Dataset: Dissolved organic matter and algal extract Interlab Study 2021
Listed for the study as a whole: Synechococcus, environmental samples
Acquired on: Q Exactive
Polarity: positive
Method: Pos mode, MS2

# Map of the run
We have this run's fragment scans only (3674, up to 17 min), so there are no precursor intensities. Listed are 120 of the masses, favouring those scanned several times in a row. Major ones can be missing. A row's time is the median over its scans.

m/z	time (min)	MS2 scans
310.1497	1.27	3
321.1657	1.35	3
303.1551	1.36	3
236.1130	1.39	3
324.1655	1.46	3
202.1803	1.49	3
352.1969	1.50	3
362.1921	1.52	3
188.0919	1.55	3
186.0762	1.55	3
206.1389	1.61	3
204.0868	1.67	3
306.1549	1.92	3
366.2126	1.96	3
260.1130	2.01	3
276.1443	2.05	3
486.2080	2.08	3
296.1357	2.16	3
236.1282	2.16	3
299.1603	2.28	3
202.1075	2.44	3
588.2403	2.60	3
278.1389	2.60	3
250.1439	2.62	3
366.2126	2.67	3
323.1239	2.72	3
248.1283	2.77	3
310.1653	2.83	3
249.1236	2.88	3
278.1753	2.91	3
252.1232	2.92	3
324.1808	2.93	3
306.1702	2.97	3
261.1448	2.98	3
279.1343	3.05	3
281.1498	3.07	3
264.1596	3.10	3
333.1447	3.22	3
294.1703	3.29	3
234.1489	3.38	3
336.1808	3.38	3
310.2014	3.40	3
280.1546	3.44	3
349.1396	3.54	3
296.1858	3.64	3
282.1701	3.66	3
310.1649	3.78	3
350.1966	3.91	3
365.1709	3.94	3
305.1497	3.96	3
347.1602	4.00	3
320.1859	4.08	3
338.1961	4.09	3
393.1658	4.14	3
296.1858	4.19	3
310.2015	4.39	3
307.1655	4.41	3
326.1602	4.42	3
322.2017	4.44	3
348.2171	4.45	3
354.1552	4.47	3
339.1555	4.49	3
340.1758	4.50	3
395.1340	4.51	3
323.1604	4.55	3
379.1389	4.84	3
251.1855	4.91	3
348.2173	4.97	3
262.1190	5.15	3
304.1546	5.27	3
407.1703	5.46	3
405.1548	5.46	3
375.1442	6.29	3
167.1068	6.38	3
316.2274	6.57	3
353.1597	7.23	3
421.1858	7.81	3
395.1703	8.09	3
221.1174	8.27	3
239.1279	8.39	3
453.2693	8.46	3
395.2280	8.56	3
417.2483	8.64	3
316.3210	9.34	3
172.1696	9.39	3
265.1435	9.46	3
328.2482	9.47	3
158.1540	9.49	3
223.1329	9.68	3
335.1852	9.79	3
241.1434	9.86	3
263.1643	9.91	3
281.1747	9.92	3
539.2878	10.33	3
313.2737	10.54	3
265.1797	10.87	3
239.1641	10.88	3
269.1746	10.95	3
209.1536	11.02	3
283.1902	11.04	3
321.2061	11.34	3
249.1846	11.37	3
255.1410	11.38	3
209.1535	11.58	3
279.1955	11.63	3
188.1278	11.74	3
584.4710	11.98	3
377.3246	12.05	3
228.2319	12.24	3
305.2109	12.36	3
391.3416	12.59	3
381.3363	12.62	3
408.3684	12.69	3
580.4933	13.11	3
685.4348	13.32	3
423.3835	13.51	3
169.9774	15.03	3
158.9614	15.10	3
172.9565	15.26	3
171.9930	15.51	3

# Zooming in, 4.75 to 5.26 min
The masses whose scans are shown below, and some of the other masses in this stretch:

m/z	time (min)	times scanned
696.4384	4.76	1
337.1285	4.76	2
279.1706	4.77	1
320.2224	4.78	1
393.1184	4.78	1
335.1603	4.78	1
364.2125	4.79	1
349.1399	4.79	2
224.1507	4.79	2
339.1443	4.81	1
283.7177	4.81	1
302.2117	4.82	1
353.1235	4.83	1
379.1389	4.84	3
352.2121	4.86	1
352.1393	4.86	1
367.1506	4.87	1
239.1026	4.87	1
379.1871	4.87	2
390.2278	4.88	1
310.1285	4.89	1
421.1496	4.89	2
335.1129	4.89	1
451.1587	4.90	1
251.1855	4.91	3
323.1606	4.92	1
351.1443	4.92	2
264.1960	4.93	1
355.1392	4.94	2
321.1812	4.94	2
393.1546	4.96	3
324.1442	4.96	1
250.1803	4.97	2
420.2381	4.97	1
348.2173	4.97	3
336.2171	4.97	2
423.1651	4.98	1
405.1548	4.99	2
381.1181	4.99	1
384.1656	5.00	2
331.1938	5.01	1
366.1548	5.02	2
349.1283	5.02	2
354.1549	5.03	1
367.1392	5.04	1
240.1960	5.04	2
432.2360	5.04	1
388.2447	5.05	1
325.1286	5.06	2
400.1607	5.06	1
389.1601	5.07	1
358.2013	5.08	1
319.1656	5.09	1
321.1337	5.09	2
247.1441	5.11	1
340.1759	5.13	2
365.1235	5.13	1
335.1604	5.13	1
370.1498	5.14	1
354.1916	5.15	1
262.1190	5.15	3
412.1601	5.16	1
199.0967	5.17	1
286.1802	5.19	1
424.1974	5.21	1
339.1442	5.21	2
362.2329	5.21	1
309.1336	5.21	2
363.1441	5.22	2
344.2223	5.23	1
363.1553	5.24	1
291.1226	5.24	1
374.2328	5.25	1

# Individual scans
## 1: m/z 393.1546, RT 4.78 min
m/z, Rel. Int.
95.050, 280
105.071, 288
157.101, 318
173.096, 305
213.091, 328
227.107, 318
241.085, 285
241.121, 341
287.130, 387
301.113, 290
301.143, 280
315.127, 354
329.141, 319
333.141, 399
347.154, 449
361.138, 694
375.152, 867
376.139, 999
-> Mass differences fit C6H12O6 to 213.091. Fragments with one fitting formula: 157.101 C12H13+, 105.071 C8H9+, 95.050 C6H7O+.

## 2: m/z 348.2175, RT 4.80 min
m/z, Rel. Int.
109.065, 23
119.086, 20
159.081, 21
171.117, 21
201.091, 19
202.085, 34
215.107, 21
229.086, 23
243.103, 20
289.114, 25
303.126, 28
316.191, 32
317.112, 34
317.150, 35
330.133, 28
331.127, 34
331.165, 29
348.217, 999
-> Ion formula probably C20H30NO4+.

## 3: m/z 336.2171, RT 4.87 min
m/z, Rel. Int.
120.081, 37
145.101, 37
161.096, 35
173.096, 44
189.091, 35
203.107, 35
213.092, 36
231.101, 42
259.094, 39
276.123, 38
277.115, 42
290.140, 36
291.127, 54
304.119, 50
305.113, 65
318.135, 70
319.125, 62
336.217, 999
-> Ion formula probably C19H30NO4+.

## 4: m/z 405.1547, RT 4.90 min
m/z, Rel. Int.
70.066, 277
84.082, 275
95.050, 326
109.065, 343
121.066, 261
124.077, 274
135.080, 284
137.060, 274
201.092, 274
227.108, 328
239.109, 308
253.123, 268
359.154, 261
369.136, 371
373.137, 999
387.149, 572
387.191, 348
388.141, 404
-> Fragments with one fitting formula: 135.080 C9H11O+, 124.077 C7H10NO+, 121.066 C8H9O+, 109.065 C7H9O+, 95.050 C6H7O+.

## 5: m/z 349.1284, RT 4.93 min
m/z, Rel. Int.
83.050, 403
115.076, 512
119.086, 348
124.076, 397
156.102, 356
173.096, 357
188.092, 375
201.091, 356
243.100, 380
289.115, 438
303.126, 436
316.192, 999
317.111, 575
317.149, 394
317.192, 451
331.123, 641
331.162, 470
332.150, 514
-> Mass differences fit C6H8O6 to 173.096. Fragments with one fitting formula: 156.102 C8H14NO2+, 124.076 C7H10NO+, 119.086 C9H11+, 115.076 C6H11O2+, 83.050 C5H7O+.

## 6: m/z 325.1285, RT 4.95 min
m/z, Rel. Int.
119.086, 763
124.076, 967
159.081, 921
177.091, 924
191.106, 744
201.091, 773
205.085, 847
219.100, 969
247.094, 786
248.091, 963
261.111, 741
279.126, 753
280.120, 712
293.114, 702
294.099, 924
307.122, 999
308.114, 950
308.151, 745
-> Ion C16H21O7+, likely [M+H]+ of C16H20O7; structure open.

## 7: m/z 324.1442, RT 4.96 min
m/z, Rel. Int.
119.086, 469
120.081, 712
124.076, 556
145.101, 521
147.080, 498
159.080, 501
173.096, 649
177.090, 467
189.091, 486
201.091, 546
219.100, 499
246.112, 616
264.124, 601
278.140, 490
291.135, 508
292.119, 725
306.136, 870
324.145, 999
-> Composition C16H22NO6+; not identified further. Confidence 1.00.
Peak assignments:
- 119.086 = C9H11+
- 120.081 = C8H10N+
- 124.076 = C7H10NO+
- 145.101 = C11H13+
- 147.080 = C10H11O+
- 159.080 = C11H11O+
- 173.096 = C12H13O+
- 201.091 = C13H13O2+
- 264.124 = C14H18NO4+ (C2H4O2 lost)
- 278.140 = C15H20NO4+ (CH2O2 lost)
- 292.119 = C15H18NO5+ (CH4O lost)
- 324.145 = C16H22NO6+ precursor

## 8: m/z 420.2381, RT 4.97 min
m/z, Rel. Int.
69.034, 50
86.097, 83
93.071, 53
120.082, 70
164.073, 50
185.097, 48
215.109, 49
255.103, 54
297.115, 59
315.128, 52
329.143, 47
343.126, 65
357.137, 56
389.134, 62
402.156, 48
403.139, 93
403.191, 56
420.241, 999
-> Composition C23H34NO6+; not identified further. Confidence 0.91.
Peak assignments:
- 69.034 = C4H5O+
- 93.071 = C7H9+
- 185.097 = C13H13O+
- 420.241 = C23H34NO6+ precursor

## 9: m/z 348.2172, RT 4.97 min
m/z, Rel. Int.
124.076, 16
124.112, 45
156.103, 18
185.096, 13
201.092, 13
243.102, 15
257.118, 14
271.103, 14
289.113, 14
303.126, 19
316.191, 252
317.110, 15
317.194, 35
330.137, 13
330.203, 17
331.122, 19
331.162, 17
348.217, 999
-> Ion C20H30NO4+, likely [M+H]+ of C20H29NO4; structure open. Confidence 0.83.
Peak assignments:
- 124.076 = C7H10NO+
- 124.112 = C8H14N+
- 156.103 = C8H14NO2+
- 185.096 = C13H13O+
- 201.092 = C13H13O2+
- 316.191 = C19H26NO3+ (CH4O lost)
- 348.217 = C20H30NO4+ precursor

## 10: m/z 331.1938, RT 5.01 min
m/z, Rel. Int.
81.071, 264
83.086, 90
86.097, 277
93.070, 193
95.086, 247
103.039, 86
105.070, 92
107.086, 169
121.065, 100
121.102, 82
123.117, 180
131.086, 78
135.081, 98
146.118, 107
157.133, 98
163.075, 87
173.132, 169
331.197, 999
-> Fragments with one fitting formula: 173.132 C13H17+, 146.118 C7H16NO2+, 131.086 C10H11+, 123.117 C9H15+, 121.065 C8H9O+, 107.086 C8H11+, 105.070 C8H9+, 103.039 C4H7O3+, 95.086 C7H11+, 93.070 C7H9+, 86.097 C5H12N+, 83.086 C6H11+, 81.071 C6H9+. Possible markers: 86.097 (leucine or isoleucine immonium). Ranked ion formulas (unconfirmed): C20H28ClN2+ 0.19.

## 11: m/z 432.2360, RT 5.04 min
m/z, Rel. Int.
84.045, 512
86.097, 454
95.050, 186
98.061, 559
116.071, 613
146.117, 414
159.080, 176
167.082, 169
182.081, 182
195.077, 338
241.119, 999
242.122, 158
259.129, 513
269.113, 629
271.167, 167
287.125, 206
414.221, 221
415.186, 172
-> Fragments with one fitting formula: 167.082 C8H11N2O2+, 116.071 C5H10NO2+, 98.061 C5H8NO+, 95.050 C6H7O+, 86.097 C5H12N+, 84.045 C4H6NO+. Possible markers: 86.097 (leucine or isoleucine immonium), 84.045 (glutamate or glutamine fragment).

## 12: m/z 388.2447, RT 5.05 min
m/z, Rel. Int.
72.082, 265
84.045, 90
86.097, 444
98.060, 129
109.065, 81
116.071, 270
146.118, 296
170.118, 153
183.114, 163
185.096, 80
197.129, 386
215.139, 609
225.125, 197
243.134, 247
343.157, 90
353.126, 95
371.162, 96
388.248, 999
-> Ranked ion formulas (unconfirmed): C18H34N3O6+ 0.83. The first would be C18H33N3O6 as [M+H]+. If C18H34N3O6+: peaks explained: 243.134 C11H19N2O4+, 225.125 C11H17N2O3+, 215.139 C10H19N2O3+, 197.129 C10H17N2O2+, 185.096 C13H13O+, 183.114 C9H15N2O2+, 170.118 C9H16NO2+, 146.118 C7H16NO2+, 116.071 C5H10NO2+, 109.065 C7H9O+, 98.060 C5H8NO+, 86.097 C5H12N+, 84.045 C4H6NO+, 72.082 C4H10N+.

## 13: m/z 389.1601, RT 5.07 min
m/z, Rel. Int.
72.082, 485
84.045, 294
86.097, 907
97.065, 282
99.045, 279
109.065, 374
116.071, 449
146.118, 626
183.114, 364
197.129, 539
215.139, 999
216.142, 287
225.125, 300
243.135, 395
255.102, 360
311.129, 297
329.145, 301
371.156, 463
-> Fragments with one fitting formula: 146.118 C7H16NO2+, 116.071 C5H10NO2+, 109.065 C7H9O+, 99.045 C5H7O2+, 97.065 C6H9O+, 86.097 C5H12N+, 84.045 C4H6NO+. Possible markers: 86.097 (leucine or isoleucine immonium), 84.045 (glutamate or glutamine fragment).

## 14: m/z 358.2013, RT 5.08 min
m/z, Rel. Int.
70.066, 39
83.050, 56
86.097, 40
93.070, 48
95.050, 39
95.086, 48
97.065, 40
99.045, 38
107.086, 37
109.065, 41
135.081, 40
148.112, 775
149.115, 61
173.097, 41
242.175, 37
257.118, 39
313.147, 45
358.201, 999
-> Ion formula probably C21H28NO4+. Confidence 0.89.
Peak assignments:
- 70.066 = C4H8N+
- 83.050 = C5H7O+
- 86.097 = C5H12N+
- 93.070 = C7H9+
- 95.050 = C6H7O+
- 95.086 = C7H11+
- 97.065 = C6H9O+
- 99.045 = C5H7O2+
- 107.086 = C8H11+
- 109.065 = C7H9O+
- 135.081 = C9H11O+
- 148.112 = C10H14N+
- 173.097 = C12H13O+
- 242.175 = C13H24NO3+
- 257.118 = C16H17O3+
- 358.201 = C21H28NO4+ precursor

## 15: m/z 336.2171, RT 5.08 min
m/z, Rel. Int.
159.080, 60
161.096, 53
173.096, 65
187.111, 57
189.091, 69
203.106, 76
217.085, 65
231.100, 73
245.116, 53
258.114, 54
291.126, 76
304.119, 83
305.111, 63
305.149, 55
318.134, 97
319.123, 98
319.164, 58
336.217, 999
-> Ion formula probably C19H30NO4+.

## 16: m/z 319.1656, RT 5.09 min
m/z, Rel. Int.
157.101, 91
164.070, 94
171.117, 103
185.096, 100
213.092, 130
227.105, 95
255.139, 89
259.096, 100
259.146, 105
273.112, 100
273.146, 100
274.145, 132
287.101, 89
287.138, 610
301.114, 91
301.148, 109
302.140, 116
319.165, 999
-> Ion C17H23N2O4+, likely [M+H]+ of C17H22N2O4; structure open. This scan alone may not settle the call. Confidence 0.80.
Peak assignments:
- 157.101 = C12H13+
- 164.070 = C9H10NO2+
- 171.117 = C13H15+
- 185.096 = C13H13O+
- 213.092 = C14H13O2+
- 259.146 = C15H19N2O2+ (C2H4O2 lost)
- 274.145 = C16H20NO3+ (CH3NO lost)
- 302.140 = C17H20NO4+ (NH3 lost)
- 319.165 = C17H23N2O4+ precursor

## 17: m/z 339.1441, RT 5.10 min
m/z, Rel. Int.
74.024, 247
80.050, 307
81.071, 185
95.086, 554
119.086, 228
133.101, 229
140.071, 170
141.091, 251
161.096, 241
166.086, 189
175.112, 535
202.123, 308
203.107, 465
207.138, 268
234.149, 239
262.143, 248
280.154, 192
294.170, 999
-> Ion formula probably C17H23O7+. This ion alone may not settle the call. Confidence 0.89.
Peak assignments:
- 81.071 = C6H9+
- 95.086 = C7H11+
- 119.086 = C9H11+
- 141.091 = C8H13O2+
- 161.096 = C11H13O+
- 175.112 = C12H15O+
- 203.107 = C13H15O2+
- 207.138 = C13H19O2+

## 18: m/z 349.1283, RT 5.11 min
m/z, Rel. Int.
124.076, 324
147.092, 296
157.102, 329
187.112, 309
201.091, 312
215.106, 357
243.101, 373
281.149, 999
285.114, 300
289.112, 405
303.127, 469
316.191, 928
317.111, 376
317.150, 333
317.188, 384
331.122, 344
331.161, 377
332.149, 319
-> Mass differences fit CH2O2 + H2O to 285.114. Fragments with one fitting formula: 157.102 C12H13+, 147.092 C9H11N2+, 124.076 C7H10NO+.

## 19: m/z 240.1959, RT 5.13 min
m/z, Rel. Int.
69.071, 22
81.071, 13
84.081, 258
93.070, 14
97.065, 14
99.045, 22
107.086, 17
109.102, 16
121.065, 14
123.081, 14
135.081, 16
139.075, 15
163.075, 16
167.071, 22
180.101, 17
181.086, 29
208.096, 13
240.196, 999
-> Composition C14H26NO2+; not identified further. Confidence 0.97.
Peak assignments:
- 69.071 = C5H9+
- 81.071 = C6H9+
- 84.081 = C5H10N+
- 93.070 = C7H9+
- 97.065 = C6H9O+
- 99.045 = C5H7O2+
- 107.086 = C8H11+
- 109.102 = C8H13+
- 121.065 = C8H9O+
- 139.075 = C8H11O2+
- 240.196 = C14H26NO2+ precursor

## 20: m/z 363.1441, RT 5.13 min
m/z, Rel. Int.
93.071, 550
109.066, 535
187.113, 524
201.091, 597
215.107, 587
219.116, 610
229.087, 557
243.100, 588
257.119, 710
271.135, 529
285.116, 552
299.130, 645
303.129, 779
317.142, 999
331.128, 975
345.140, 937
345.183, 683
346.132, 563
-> Ion C19H23O7+, likely [M+H]+ of C19H22O7; structure open. Confidence 0.79.
Peak assignments:
- 93.071 = C7H9+
- 109.066 = C7H9O+
- 187.113 = C13H15O+
- 201.091 = C13H13O2+
- 215.107 = C14H15O2+
- 229.087 = C14H13O3+

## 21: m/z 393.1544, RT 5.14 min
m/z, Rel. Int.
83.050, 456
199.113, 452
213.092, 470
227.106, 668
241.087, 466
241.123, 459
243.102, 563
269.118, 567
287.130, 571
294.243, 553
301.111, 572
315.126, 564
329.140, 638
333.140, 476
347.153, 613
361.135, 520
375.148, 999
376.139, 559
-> Composition C20H25O8+; not identified further. Confidence 0.92.
Peak assignments:
- 83.050 = C5H7O+
- 199.113 = C14H15O+
- 213.092 = C14H13O2+
- 227.106 = C15H15O2+
- 241.087 = C15H13O3+
- 241.123 = C16H17O2+
- 243.102 = C15H15O3+
- 269.118 = C17H17O3+
- 329.140 = C19H21O5+ (CH2O2 + H2O lost)

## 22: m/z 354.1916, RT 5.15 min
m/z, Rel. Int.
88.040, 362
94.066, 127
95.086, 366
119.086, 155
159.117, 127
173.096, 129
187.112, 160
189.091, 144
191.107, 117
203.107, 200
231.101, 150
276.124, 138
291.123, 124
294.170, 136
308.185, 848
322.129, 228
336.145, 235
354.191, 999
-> Composition C18H28NO6+; not identified further. Confidence 0.98.
Peak assignments:
- 88.040 = C3H6NO2+
- 94.066 = C6H8N+
- 95.086 = C7H11+
- 119.086 = C9H11+
- 159.117 = C12H15+
- 173.096 = C12H13O+
- 187.112 = C13H15O+
- 189.091 = C12H13O2+
- 191.107 = C12H15O2+
- 203.107 = C13H15O2+
- 276.124 = C15H18NO4+
- 291.123 = C16H19O5+
- 294.170 = C16H24NO4+ (C2H4O2 lost)
- 354.191 = C18H28NO6+ precursor

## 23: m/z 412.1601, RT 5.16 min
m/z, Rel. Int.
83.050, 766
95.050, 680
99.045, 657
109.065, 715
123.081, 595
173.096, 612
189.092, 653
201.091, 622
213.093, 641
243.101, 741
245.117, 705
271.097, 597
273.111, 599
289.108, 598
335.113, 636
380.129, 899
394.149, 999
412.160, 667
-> Ion formula probably C19H26NO9+. Confidence 0.88.
Peak assignments:
- 83.050 = C5H7O+
- 95.050 = C6H7O+
- 99.045 = C5H7O2+
- 109.065 = C7H9O+
- 173.096 = C12H13O+
- 189.092 = C12H13O2+
- 201.091 = C13H13O2+
- 271.097 = C16H15O4+
- 289.108 = C16H17O5+
- 335.113 = C17H19O7+ (C2H7NO2 lost)
- 412.160 = C19H26NO9+ precursor

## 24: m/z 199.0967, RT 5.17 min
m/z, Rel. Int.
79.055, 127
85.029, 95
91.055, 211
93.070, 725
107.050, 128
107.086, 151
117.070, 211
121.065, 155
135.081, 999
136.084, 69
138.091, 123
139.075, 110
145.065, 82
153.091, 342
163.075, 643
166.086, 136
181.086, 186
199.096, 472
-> Ion C10H15O4+, likely [M+H]+ of C10H14O4; structure open. Confidence 0.86.
Peak assignments:
- 79.055 = C6H7+
- 85.029 = C4H5O2+
- 91.055 = C7H7+
- 93.070 = C7H9+
- 107.050 = C7H7O+ (C3H8O3 lost)
- 107.086 = C8H11+ (C2H4O4 lost)
- 117.070 = C9H9+
- 121.065 = C8H9O+ (C2H6O3 lost)
- 135.081 = C9H11O+ (CH2O2 + H2O lost)
- 139.075 = C8H11O2+ (C2H4O2 lost)
- 145.065 = C10H9O+ (3 H2O lost)
- 153.091 = C9H13O2+ (CH2O2 lost)
- 163.075 = C10H11O2+ (2 H2O lost)
- 181.086 = C10H13O3+ (H2O lost)
- 199.096 = C10H15O4+ precursor

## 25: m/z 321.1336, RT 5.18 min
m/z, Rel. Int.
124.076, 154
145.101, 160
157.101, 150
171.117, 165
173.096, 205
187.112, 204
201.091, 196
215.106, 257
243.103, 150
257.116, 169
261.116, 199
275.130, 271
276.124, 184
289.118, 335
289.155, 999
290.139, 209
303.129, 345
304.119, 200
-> Mass differences fit CH2O2 to 275.130, C6H8O6 to 145.101. Fragments with one fitting formula: 157.101 C12H13+, 124.076 C7H10NO+.

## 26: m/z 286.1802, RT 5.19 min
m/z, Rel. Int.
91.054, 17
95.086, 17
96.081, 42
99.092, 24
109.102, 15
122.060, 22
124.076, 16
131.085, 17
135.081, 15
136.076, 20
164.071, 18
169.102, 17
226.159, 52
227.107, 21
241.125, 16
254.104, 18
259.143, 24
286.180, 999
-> Composition C18H24NO2+; not identified further. Confidence 0.99.
Peak assignments:
- 91.054 = C7H7+
- 95.086 = C7H11+
- 96.081 = C6H10N+
- 109.102 = C8H13+
- 122.060 = C7H8NO+
- 124.076 = C7H10NO+
- 131.085 = C10H11+
- 135.081 = C9H11O+
- 136.076 = C8H10NO+
- 164.071 = C9H10NO2+
- 169.102 = C13H13+
- 226.159 = C16H20N+ (C2H4O2 lost)
- 227.107 = C15H15O2+ (C3H9N lost)
- 286.180 = C18H24NO2+ precursor

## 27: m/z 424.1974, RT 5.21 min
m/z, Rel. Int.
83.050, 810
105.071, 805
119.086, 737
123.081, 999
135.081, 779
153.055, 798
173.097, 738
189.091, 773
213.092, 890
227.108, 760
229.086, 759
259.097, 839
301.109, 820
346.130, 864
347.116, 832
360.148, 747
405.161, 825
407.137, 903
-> Ion formula probably C21H30NO8+. This ion alone may not settle the call. Confidence 0.61.
Peak assignments:
- 83.050 = C5H7O+
- 105.071 = C8H9+
- 119.086 = C9H11+
- 135.081 = C9H11O+
- 153.055 = C8H9O3+
- 173.097 = C12H13O+
- 189.091 = C12H13O2+
- 213.092 = C14H13O2+
- 227.108 = C15H15O2+
- 229.086 = C14H13O3+
- 259.097 = C15H15O4+
- 346.130 = C18H20NO6+

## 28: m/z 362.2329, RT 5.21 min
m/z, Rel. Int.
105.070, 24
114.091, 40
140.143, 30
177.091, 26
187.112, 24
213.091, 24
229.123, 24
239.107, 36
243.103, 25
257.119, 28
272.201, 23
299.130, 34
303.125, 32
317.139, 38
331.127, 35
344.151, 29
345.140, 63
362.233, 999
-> Ion formula probably C21H32NO4+. This scan alone may not settle the call. Confidence 0.82.
Peak assignments:
- 105.070 = C8H9+
- 114.091 = C6H12NO+
- 140.143 = C9H18N+
- 177.091 = C11H13O2+
- 187.112 = C13H15O+
- 229.123 = C15H17O2+
- 272.201 = C18H26NO+ (C3H6O3 lost)
- 362.233 = C21H32NO4+ precursor

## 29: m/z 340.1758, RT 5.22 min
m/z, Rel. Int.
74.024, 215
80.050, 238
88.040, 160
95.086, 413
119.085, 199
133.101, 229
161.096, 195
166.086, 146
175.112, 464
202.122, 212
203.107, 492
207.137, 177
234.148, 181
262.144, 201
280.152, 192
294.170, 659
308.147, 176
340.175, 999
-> Ion C17H26NO6+, likely [M+H]+ of C17H25NO6; structure open. Confidence 0.80. Class: Carboxylic acids and derivatives.
Peak assignments:
- 74.024 = C2H4NO2+
- 80.050 = C5H6N+
- 88.040 = C3H6NO2+
- 95.086 = C7H11+
- 119.085 = C9H11+
- 161.096 = C11H13O+
- 175.112 = C12H15O+
- 203.107 = C13H15O2+
- 262.144 = C15H20NO3+ (C2H6O3 lost)
- 294.170 = C16H24NO4+ (CH2O2 lost)
- 340.175 = C17H26NO6+ precursor

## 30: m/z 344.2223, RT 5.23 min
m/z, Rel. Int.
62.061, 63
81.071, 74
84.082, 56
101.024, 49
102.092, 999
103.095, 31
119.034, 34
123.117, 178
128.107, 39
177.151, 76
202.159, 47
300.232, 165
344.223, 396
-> Composition C21H30NO3+; not identified further. Confidence 0.98.
Peak assignments:
- 62.061 = C2H8NO+
- 81.071 = C6H9+
- 84.082 = C5H10N+
- 101.024 = C4H5O3+
- 102.092 = C5H12NO+
- 123.117 = C9H15+
- 202.159 = C14H20N+
- 300.232 = C20H30NO+ (CO2 lost)
- 344.223 = C21H30NO3+ precursor

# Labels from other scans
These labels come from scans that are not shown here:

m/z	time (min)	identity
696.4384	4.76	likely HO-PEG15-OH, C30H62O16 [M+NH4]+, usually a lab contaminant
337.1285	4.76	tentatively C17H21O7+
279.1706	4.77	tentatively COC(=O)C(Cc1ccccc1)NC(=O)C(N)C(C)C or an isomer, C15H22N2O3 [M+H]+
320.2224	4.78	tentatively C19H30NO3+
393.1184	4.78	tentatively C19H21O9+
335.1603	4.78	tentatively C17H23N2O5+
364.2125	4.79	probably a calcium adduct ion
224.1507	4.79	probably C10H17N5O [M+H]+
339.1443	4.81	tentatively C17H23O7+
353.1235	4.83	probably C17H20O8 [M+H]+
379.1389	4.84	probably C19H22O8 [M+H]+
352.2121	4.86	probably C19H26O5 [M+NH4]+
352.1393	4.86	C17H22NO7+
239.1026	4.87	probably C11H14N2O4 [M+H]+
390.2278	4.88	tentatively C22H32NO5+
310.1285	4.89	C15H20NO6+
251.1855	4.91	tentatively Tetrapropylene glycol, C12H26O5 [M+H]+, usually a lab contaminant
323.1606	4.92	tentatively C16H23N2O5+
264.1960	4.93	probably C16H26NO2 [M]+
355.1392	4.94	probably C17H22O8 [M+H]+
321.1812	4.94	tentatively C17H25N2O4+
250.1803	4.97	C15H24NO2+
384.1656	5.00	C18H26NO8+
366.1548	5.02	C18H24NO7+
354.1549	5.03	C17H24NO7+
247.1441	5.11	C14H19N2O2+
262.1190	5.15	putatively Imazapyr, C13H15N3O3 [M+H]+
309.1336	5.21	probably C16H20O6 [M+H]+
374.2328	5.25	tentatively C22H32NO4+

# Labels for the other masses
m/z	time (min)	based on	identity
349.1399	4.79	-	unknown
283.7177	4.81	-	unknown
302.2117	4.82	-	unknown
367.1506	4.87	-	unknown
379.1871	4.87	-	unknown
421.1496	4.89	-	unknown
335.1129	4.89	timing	probably [M+H-H2O]+ of the molecule that gives 353.1235 (C17H20O8)
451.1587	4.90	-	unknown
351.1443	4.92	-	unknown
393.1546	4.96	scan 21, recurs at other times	C20H25O8+ (perhaps background, or a peak's tail)
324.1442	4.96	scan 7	C16H22NO6+
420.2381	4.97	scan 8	C23H34NO6+
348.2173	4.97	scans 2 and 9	probably C20H29NO4 [M+H]+
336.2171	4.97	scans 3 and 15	tentatively C19H30NO4+
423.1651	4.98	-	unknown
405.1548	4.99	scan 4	unknown
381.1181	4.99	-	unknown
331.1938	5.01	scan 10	unknown
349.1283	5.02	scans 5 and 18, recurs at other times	unknown (perhaps background, or a peak's tail)
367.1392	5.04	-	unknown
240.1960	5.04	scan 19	C14H26NO2+
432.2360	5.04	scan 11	unknown
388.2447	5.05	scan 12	unknown
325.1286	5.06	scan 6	probably C16H20O7 [M+H]+
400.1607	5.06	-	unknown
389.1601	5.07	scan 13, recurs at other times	unknown (perhaps background, or a peak's tail)
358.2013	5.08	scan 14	tentatively C21H28NO4+
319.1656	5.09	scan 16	probably C17H22N2O4 [M+H]+
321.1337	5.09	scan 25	unknown
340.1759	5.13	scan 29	probably C17H25NO6 [M+H]+
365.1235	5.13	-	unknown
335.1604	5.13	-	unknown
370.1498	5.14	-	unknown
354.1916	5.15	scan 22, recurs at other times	C18H28NO6+ (perhaps background, or a peak's tail)
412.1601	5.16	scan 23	tentatively C19H26NO9+
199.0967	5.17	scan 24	probably C10H14O4 [M+H]+
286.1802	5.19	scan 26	C18H24NO2+
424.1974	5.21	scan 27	tentatively C21H30NO8+
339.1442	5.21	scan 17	tentatively C17H23O7+
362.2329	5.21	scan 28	tentatively C21H32NO4+
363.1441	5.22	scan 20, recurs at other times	probably C19H22O7 [M+H]+ (perhaps background, or a peak's tail)
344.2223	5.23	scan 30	C21H30NO3+
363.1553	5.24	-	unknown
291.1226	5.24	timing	probably [M+H-H2O]+ of the molecule that gives 309.1336 (C16H20O6)

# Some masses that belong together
- At 4.83 min, 2 masses probably come from one molecule, C17H20O8: 353.1235 [M+H]+ and 335.1129 [M+H-H2O]+.
- At 5.21 min, 2 masses probably come from one molecule, C16H20O6: 309.1336 [M+H]+ and 291.1226 [M+H-H2O]+.